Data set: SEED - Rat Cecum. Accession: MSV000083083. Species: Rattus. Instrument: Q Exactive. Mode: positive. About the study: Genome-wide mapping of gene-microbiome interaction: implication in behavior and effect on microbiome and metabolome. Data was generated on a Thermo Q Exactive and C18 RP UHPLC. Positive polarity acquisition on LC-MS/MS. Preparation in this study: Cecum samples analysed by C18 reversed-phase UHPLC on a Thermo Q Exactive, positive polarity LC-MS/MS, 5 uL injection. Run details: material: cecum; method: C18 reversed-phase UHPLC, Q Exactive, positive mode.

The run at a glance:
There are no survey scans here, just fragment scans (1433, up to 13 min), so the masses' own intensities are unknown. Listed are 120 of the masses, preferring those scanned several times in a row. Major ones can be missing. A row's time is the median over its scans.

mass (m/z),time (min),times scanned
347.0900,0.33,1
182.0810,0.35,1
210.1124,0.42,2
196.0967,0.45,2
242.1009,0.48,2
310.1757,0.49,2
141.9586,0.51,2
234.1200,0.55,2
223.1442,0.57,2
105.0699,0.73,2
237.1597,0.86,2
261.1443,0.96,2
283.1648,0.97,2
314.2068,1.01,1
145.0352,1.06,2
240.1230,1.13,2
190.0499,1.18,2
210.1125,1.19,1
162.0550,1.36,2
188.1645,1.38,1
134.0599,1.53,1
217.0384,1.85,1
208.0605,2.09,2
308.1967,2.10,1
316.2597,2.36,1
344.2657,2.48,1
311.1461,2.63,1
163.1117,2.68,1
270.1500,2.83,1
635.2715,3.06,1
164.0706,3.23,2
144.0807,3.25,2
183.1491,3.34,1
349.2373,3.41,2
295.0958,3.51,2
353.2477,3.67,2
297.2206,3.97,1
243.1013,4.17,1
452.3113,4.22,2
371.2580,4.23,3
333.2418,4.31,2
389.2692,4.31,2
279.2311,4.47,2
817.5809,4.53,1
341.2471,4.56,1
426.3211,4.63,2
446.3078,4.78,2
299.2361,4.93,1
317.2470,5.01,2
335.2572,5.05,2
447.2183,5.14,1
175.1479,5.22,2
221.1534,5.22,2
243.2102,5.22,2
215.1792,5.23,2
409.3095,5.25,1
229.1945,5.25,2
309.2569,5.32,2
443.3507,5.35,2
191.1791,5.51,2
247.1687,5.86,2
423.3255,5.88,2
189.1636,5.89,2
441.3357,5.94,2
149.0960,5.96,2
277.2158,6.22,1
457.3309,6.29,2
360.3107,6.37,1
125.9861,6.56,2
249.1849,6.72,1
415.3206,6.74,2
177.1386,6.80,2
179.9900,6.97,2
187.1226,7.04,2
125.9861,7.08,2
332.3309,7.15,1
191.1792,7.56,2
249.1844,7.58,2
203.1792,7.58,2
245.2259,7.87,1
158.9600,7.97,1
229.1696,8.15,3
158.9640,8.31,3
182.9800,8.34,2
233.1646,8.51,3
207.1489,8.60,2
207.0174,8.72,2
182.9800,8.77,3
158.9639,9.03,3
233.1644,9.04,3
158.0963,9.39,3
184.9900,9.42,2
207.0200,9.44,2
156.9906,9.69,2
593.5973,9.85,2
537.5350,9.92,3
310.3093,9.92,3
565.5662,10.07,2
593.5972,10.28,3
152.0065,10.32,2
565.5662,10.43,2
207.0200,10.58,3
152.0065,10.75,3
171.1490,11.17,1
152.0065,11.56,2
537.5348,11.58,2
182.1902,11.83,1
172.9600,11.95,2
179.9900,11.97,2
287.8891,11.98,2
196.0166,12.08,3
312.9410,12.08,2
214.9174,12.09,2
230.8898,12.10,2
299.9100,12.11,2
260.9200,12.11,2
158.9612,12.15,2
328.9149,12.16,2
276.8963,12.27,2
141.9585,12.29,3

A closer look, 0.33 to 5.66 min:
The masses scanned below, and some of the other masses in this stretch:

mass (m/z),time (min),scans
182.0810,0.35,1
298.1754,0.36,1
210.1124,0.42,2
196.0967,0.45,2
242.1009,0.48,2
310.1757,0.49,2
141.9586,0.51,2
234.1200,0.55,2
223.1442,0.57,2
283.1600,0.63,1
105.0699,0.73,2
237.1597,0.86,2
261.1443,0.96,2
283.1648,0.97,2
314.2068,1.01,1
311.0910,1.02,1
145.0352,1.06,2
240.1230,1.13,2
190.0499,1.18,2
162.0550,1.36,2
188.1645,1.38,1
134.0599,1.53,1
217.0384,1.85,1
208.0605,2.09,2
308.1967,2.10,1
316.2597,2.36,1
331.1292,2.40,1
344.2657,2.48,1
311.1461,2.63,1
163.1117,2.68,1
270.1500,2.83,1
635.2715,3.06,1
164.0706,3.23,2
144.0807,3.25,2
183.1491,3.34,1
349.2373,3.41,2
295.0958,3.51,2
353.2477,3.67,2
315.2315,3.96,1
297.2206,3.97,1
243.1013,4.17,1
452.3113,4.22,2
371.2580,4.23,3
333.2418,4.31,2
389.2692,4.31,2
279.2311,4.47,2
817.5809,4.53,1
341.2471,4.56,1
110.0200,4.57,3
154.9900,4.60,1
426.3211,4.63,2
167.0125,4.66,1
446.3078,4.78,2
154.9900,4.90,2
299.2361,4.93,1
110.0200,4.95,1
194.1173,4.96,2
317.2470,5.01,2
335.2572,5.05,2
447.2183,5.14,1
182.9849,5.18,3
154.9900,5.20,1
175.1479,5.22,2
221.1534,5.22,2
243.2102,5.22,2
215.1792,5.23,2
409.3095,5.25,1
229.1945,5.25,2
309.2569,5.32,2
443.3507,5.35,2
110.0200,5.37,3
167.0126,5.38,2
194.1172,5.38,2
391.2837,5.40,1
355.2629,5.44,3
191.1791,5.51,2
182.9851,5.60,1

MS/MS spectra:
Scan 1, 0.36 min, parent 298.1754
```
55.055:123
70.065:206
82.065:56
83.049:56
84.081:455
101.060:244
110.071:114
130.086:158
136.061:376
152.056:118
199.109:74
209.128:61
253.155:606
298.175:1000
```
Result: Best ion formula, uncertain: C14H24N3O4+. (p = 0.50).
Peaks:
m/z 55.055 C4H7+
m/z 70.065 C4H8N+
m/z 82.065 C5H8N+
m/z 83.049 C5H7O+
m/z 84.081 C5H10N+
m/z 101.060 C5H9O2+
m/z 110.071 C5H8N3+
m/z 130.086 C6H12NO2+
m/z 209.128 C11H17N2O2+
m/z 253.155 C13H21N2O3+
m/z 298.175 C14H24N3O4+ precursor

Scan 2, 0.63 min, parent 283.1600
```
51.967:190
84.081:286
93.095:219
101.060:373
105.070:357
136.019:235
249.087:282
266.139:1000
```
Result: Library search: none. Formula: undetermined. Low-mass fragments fit 84.081 C5H10N+. Possible markers: 84.081 (lysine or pipecolate immonium).

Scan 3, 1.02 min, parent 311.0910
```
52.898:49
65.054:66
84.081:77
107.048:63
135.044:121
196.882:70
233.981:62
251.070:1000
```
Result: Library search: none. Formula: undetermined. Losses from the precursor: C2H4O2 to 251.070. Low-mass fragments fit 84.081 C5H10N+.

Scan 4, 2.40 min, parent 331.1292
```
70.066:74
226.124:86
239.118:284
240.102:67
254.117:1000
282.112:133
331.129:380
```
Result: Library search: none. Tentative formulas, best first: C17H19N2O5+ 0.41. Low-mass fragments fit 70.066 C4H8N+.

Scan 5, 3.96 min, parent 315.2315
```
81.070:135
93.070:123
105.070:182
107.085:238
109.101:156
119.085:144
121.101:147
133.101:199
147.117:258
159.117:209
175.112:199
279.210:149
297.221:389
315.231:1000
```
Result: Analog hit: 9-acetyl-17-hydroxy-10,14-dimethyl-20-oxahexacyclo[11.9.0.0<2,10>.0<4,9>.0<14, 19>.0<19,21>]docosane | CC(=O)C12CCCCC1CC1C3CC4OC45CC(O)CCC5(C)C3CCC12C | [M+H-H2O]+ | delta -54.0470 | -C4H6. That gives C21H31O2+. Treat the relationship as a lead only.
Peaks:
m/z 81.070 C6H9+
m/z 93.070 C7H9+
m/z 105.070 C8H9+
m/z 107.085 C8H11+
m/z 109.101 C8H13+
m/z 119.085 C9H11+
m/z 121.101 C9H13+
m/z 133.101 C10H13+
m/z 147.117 C11H15+
m/z 159.117 C12H15+
m/z 279.210 C21H27+
m/z 297.221 C21H29O+
m/z 315.231 C21H31O2+ precursor

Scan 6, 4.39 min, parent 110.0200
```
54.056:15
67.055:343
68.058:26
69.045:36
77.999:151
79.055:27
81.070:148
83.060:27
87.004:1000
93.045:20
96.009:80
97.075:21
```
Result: Likely inorganic or metal-containing ion. This scan alone may not settle the call. (p = 0.90)

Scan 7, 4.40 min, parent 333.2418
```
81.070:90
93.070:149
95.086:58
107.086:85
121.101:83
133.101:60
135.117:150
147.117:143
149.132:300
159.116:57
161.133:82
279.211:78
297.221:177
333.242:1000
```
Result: [M+H]+ of C21H32O3; best candidate, uncertain: Alfaxalone, CC(=O)C1CCC2C3CCC4CC(O)CCC4(C)C3C(=O)CC12C. (p = 0.54).
Structure candidates for C21H32O3 [M+H]+, most likely first:
Alfaxalone, CC(=O)C1CCC2C3CCC4CC(O)CCC4(C)C3C(=O)CC12C 0.54
CC12CCC(O)CC1CCC1C2=CCC2(C)C(C(=O)CO)CCC12 0.15
CC(=O)C12OC1CC1C3CCC4CC(O)CCC4(C)C3CCC12C 0.04
CC12CC3OC3CC1CCC1C2CCC2(C)C(C(=O)CO)CCC12 0.03
none of these 0.24
Peaks:
m/z 81.070 C6H9+
m/z 93.070 C7H9+
m/z 95.086 C7H11+
m/z 107.086 C8H11+
m/z 121.101 C9H13+
m/z 133.101 C10H13+
m/z 135.117 C10H15+
m/z 147.117 C11H15+
m/z 149.132 C11H17+
m/z 159.116 C12H15+
m/z 161.133 C12H17+
m/z 279.211 C21H27+
m/z 297.221 C21H29O+
m/z 333.242 C21H33O3+ precursor

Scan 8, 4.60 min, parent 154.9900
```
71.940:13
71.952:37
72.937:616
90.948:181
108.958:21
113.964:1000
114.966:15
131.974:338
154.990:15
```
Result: Likely inorganic or metal-containing ion. (p = 0.80)

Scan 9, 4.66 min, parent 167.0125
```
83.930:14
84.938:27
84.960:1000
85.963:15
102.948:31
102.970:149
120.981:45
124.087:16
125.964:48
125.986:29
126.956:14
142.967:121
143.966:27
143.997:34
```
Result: Likely inorganic or metal-containing ion. (p = 0.80)

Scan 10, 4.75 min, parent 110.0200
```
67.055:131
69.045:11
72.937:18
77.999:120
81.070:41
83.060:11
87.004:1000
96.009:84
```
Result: Likely inorganic or metal-containing ion. This scan alone may not settle the call. (p = 0.90)

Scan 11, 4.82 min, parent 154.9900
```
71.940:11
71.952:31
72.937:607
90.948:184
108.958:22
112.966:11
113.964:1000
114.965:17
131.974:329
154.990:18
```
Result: Likely inorganic or metal-containing ion. (p = 0.80)

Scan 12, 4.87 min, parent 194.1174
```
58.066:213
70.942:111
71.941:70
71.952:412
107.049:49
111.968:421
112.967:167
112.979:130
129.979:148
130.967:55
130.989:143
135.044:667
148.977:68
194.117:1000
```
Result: Ion C11H16NO2+, likely [M]+ of C11H16NO2; structure open.

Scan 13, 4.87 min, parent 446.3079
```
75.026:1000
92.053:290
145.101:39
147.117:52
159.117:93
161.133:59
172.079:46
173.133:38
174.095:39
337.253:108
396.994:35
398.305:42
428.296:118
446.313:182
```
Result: Best ion formula, uncertain: C27H44NO2S+. (p = 0.72).
Structure candidates, most likely first:
CSCCNC(=O)CCC(C)C1CCC2C3C(O)C(O)C4CC(O)CCC4(C)C3CCC12C as [M+H-2H2O]+ 0.17
CSCCNC(=O)CCC(C)C1CCC2C3C(O)CC4CC(=O)CCC4(C)C3CCC12C as [M+H-H2O]+ (in silico) 0.06
none of these 0.77
Peaks:
m/z 75.026 C3H7S+
m/z 92.053 C3H10NS+
m/z 147.117 C11H15+
m/z 159.117 C12H15+
m/z 161.133 C12H17+
m/z 172.079 C8H14NOS+
m/z 337.253 C24H33O+
m/z 398.305 C26H40NO2+
m/z 428.296 C27H42NOS+
m/z 446.313 C27H44NO2S+ precursor

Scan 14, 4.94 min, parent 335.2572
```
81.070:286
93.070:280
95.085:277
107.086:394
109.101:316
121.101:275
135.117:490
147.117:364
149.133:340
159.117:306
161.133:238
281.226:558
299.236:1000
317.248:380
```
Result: C21H34O3, [M+H]+: 11-Keto-pregnanediol or an isomer (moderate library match). CC(O)C1CCC2C3CCC4CC(O)CCC4(C)C3C(=O)CC12C.
Peaks:
m/z 95.085 C7H11+
m/z 107.086 C8H11+
m/z 109.101 C8H13+
m/z 121.101 C9H13+
m/z 135.117 C10H15+
m/z 147.117 C11H15+
m/z 149.133 C11H17+
m/z 159.117 C12H15+
m/z 161.133 C12H17+
m/z 281.226 C21H29+
m/z 299.236 C21H31O+
m/z 317.248 C21H33O2+

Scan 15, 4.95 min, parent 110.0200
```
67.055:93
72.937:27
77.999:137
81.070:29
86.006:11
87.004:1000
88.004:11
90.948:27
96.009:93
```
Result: Likely inorganic or metal-containing ion. This scan alone may not settle the call. (p = 0.90)

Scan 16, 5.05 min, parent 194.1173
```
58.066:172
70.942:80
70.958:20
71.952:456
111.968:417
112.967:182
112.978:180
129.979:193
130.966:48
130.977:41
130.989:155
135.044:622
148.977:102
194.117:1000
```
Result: Ion C11H16NO2+, likely [M]+ of C11H16NO2; structure open.

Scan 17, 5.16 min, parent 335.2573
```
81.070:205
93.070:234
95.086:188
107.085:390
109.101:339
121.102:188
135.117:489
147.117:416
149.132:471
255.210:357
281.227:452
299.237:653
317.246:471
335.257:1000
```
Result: Tentatively 11-Keto-pregnanediol, CC(O)C1CCC2C3CCC4CC(O)CCC4(C)C3C(=O)CC12C or a related isomer (C21H34O3, [M+H]+). (p = 0.64). Likely class: Steroids and steroid derivatives.
Structure candidates for C21H34O3 [M+H]+, most likely first:
11-Keto-pregnanediol, CC(O)C1CCC2C3CCC4CC(O)CCC4(C)C3C(=O)CC12C 0.11
none of these 0.89
Peaks:
m/z 81.070 C6H9+
m/z 93.070 C7H9+
m/z 95.086 C7H11+
m/z 107.085 C8H11+
m/z 109.101 C8H13+
m/z 121.102 C9H13+
m/z 135.117 C10H15+
m/z 147.117 C11H15+
m/z 149.132 C11H17+
m/z 255.210 C19H27+
m/z 281.227 C21H29+
m/z 299.237 C21H31O+
m/z 317.246 C21H33O2+
m/z 335.257 C21H35O3+ precursor

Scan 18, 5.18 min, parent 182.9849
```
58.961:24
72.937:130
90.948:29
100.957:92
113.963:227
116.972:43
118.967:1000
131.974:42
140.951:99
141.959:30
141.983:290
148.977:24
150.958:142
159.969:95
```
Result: Likely inorganic or metal-containing ion. (p = 0.80)

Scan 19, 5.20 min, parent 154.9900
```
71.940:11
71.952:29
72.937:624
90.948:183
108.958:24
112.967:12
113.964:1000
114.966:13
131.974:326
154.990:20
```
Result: Likely inorganic or metal-containing ion. (p = 0.80)

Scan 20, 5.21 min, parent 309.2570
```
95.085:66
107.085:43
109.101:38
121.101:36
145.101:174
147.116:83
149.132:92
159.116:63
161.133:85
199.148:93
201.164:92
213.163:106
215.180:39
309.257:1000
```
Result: Best ion formula, uncertain: C23H33+. (p = 0.58).
Peaks:
m/z 95.085 C7H11+
m/z 107.085 C8H11+
m/z 109.101 C8H13+
m/z 121.101 C9H13+
m/z 145.101 C11H13+
m/z 147.116 C11H15+
m/z 149.132 C11H17+
m/z 159.116 C12H15+
m/z 161.133 C12H17+
m/z 199.148 C15H19+
m/z 201.164 C15H21+
m/z 213.163 C16H21+
m/z 215.180 C16H23+
m/z 309.257 C23H33+ precursor

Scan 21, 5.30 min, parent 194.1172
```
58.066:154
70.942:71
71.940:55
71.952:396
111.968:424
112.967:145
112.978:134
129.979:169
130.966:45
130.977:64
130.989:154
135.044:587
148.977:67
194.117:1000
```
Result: Ion C11H16NO2+, likely [M]+ of C11H16NO2; structure open.

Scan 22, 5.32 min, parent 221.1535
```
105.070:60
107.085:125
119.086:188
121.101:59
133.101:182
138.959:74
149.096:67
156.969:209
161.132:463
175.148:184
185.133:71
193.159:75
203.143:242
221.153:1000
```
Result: Ion C14H21O2+, likely [M+H]+ of C14H20O2; structure open. (p = 0.87).
Structure candidates for C14H20O2 [M+H]+, most likely first:
C=C1CCCC2(C)CC3OC(=O)CC3CC12 0.10
none of these 0.90
Peaks:
m/z 105.070 C8H9+
m/z 107.085 C8H11+
m/z 119.086 C9H11+
m/z 121.101 C9H13+
m/z 133.101 C10H13+
m/z 149.096 C10H13O+
m/z 161.132 C12H17+
m/z 175.148 C13H19+
m/z 185.133 C14H17+
m/z 193.159 C13H21O+
m/z 203.143 C14H19O+
m/z 221.153 C14H21O2+ precursor

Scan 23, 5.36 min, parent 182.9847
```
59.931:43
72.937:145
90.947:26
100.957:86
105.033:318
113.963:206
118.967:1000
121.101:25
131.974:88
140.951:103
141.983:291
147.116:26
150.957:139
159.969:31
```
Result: Likely inorganic or metal-containing ion. (p = 0.80)

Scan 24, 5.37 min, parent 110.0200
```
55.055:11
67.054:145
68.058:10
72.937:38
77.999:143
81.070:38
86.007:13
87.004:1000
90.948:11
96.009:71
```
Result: Likely inorganic or metal-containing ion. This scan alone may not settle the call. (p = 0.90)

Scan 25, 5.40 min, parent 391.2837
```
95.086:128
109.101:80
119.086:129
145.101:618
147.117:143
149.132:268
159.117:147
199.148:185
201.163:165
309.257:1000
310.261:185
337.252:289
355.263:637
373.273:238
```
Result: [M+H]+ of 12-Ketolithocholic acid (C24H38O4); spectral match. CC(CCC(=O)O)C1CCC2C3CCC4CC(O)CCC4(C)C3CC(=O)C12C Stereochemistry is not determined. Compound class: Lipids and lipid-like molecules > Steroids and steroid derivatives.
Peaks:
m/z 95.086 C7H11+
m/z 109.101 C8H13+
m/z 119.086 C9H11+
m/z 145.101 C11H13+
m/z 147.117 C11H15+
m/z 149.132 C11H17+
m/z 159.117 C12H15+
m/z 199.148 C15H19+
m/z 201.163 C15H21+
m/z 309.257 C23H33+
m/z 337.252 C24H33O+
m/z 355.263 C24H35O2+
m/z 373.273 C24H37O3+

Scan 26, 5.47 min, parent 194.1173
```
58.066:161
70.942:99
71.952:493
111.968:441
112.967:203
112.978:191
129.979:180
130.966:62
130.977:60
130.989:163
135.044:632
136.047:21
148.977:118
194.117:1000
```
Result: Ion C11H16NO2+, likely [M]+ of C11H16NO2; structure open.

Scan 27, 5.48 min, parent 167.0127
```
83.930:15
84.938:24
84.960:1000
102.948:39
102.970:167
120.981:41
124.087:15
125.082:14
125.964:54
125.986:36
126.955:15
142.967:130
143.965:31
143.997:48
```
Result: Likely inorganic or metal-containing ion. (p = 0.80)

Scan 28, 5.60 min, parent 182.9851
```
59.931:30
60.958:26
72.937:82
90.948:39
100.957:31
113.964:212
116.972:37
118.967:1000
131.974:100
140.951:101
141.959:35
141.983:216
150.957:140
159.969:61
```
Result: Likely inorganic or metal-containing ion. (p = 0.80)

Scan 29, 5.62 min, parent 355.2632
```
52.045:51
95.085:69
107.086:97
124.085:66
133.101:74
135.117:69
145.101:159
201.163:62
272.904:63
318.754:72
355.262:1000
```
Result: This mass peaks at the same time as that of scan 25, and together they fit one molecule, C24H38O4, as [M+H]+ there and [M+H-2H2O]+ here. The ion is then C24H35O2+.
Structure candidates, most likely first:
C=C=CC1(O)CCC2C3CCC4=C(CC=C(OC)C4)C3(C)CCC21CC as [M+H]+ 0.09
CC(CCC(=O)O)C1CCC2C3CCC4=CCC=CC4(C)C3=CCC12C as [M+H]+ 0.04
3a,7k-chenodeoxy-cholic-acid, CC(CCC(=O)O)C1CCC2C3C(=O)CC4CC(O)CCC4(C)C3CCC12C as [M+H-2H2O]+ 0.03
none of these 0.84
Peaks:
m/z 95.085 C7H11+
m/z 107.086 C8H11+
m/z 133.101 C10H13+
m/z 135.117 C10H15+
m/z 145.101 C11H13+
m/z 201.163 C15H21+
m/z 355.262 C24H35O2+ precursor

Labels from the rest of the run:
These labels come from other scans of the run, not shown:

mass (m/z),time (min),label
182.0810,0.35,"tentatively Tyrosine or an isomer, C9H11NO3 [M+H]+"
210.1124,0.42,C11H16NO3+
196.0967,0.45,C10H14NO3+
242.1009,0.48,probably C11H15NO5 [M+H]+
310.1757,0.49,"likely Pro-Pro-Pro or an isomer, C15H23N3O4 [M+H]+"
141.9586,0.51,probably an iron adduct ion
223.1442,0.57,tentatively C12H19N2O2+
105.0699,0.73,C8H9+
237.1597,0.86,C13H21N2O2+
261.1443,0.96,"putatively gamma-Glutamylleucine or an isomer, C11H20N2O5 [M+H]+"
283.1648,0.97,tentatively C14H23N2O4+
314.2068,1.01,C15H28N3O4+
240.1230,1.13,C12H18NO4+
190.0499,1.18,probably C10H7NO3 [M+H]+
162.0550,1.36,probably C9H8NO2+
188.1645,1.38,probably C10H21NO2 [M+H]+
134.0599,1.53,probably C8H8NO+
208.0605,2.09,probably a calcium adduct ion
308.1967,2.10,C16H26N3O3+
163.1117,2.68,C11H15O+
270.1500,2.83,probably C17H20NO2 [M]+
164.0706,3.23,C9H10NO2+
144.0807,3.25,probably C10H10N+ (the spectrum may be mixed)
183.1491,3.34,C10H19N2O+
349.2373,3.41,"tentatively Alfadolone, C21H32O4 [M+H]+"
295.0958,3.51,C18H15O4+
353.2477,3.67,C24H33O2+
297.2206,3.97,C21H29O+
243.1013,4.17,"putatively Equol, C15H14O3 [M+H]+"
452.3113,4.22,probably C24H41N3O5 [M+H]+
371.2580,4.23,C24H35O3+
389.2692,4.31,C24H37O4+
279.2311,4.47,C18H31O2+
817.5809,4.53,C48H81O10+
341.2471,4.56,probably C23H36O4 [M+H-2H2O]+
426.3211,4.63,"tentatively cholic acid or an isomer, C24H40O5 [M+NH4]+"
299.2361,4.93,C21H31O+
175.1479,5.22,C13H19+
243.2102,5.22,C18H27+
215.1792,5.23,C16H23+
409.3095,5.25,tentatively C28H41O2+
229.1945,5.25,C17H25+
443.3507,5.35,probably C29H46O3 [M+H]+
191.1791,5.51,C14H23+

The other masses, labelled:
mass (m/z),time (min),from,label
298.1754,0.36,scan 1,tentatively C14H24N3O4+
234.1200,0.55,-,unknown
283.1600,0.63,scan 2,unknown
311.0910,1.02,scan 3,unknown
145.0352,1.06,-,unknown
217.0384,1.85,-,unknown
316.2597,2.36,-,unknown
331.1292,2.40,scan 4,unknown
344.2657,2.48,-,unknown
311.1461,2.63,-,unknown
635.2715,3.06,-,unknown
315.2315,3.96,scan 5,C21H31O2+
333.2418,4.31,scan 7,"tentatively Alfaxalone, C21H32O3 [M+H]+"
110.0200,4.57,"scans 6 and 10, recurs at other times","probably an inorganic or metal-containing ion (perhaps background, or a peak's tail)"
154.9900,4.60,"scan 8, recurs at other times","probably an inorganic or metal-containing ion (perhaps background, or a peak's tail)"
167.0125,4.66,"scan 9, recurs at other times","probably an inorganic or metal-containing ion (perhaps background, or a peak's tail)"
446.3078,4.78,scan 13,tentatively C27H44NO2S+
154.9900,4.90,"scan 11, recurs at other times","probably an inorganic or metal-containing ion (perhaps background, or a peak's tail)"
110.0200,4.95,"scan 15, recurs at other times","probably an inorganic or metal-containing ion (perhaps background, or a peak's tail)"
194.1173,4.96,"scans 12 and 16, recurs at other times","probably C11H16NO2 [M]+ (perhaps background, or a peak's tail)"
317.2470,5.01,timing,probably [M+H-H2O]+ of the molecule that gives 335.2572 (tentatively 11-Keto-pregnanediol or an isomer)
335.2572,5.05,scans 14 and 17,"tentatively 11-Keto-pregnanediol or an isomer, C21H34O3 [M+H]+"
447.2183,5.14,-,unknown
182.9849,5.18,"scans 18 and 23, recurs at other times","probably an inorganic or metal-containing ion (perhaps background, or a peak's tail)"
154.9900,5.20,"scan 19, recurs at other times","probably an inorganic or metal-containing ion (perhaps background, or a peak's tail)"
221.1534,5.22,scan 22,probably C14H20O2 [M+H]+
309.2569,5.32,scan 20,tentatively C23H33+
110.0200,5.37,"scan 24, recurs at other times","probably an inorganic or metal-containing ion (perhaps background, or a peak's tail)"
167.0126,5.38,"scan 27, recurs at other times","probably an inorganic or metal-containing ion (perhaps background, or a peak's tail)"
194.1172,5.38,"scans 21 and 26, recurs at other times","probably C11H16NO2 [M]+ (perhaps background, or a peak's tail)"
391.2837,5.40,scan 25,"putatively 12-Ketolithocholic acid, C24H38O4 [M+H]+"
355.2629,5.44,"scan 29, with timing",probably [M+H-2H2O]+ of the molecule that gives 391.2837 (putatively 12-Ketolithocholic acid)
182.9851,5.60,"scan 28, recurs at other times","probably an inorganic or metal-containing ion (perhaps background, or a peak's tail)"

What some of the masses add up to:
- At 5.05 min, 2 masses probably come from one molecule, tentatively 11-Keto-pregnanediol or an isomer (C21H34O3): 335.2572 [M+H]+ and 317.2470 [M+H-H2O]+.
- At 5.40 min, 2 masses probably come from one molecule, putatively 12-Ketolithocholic acid (C24H38O4): 391.2837 [M+H]+ and 355.2629 [M+H-2H2O]+.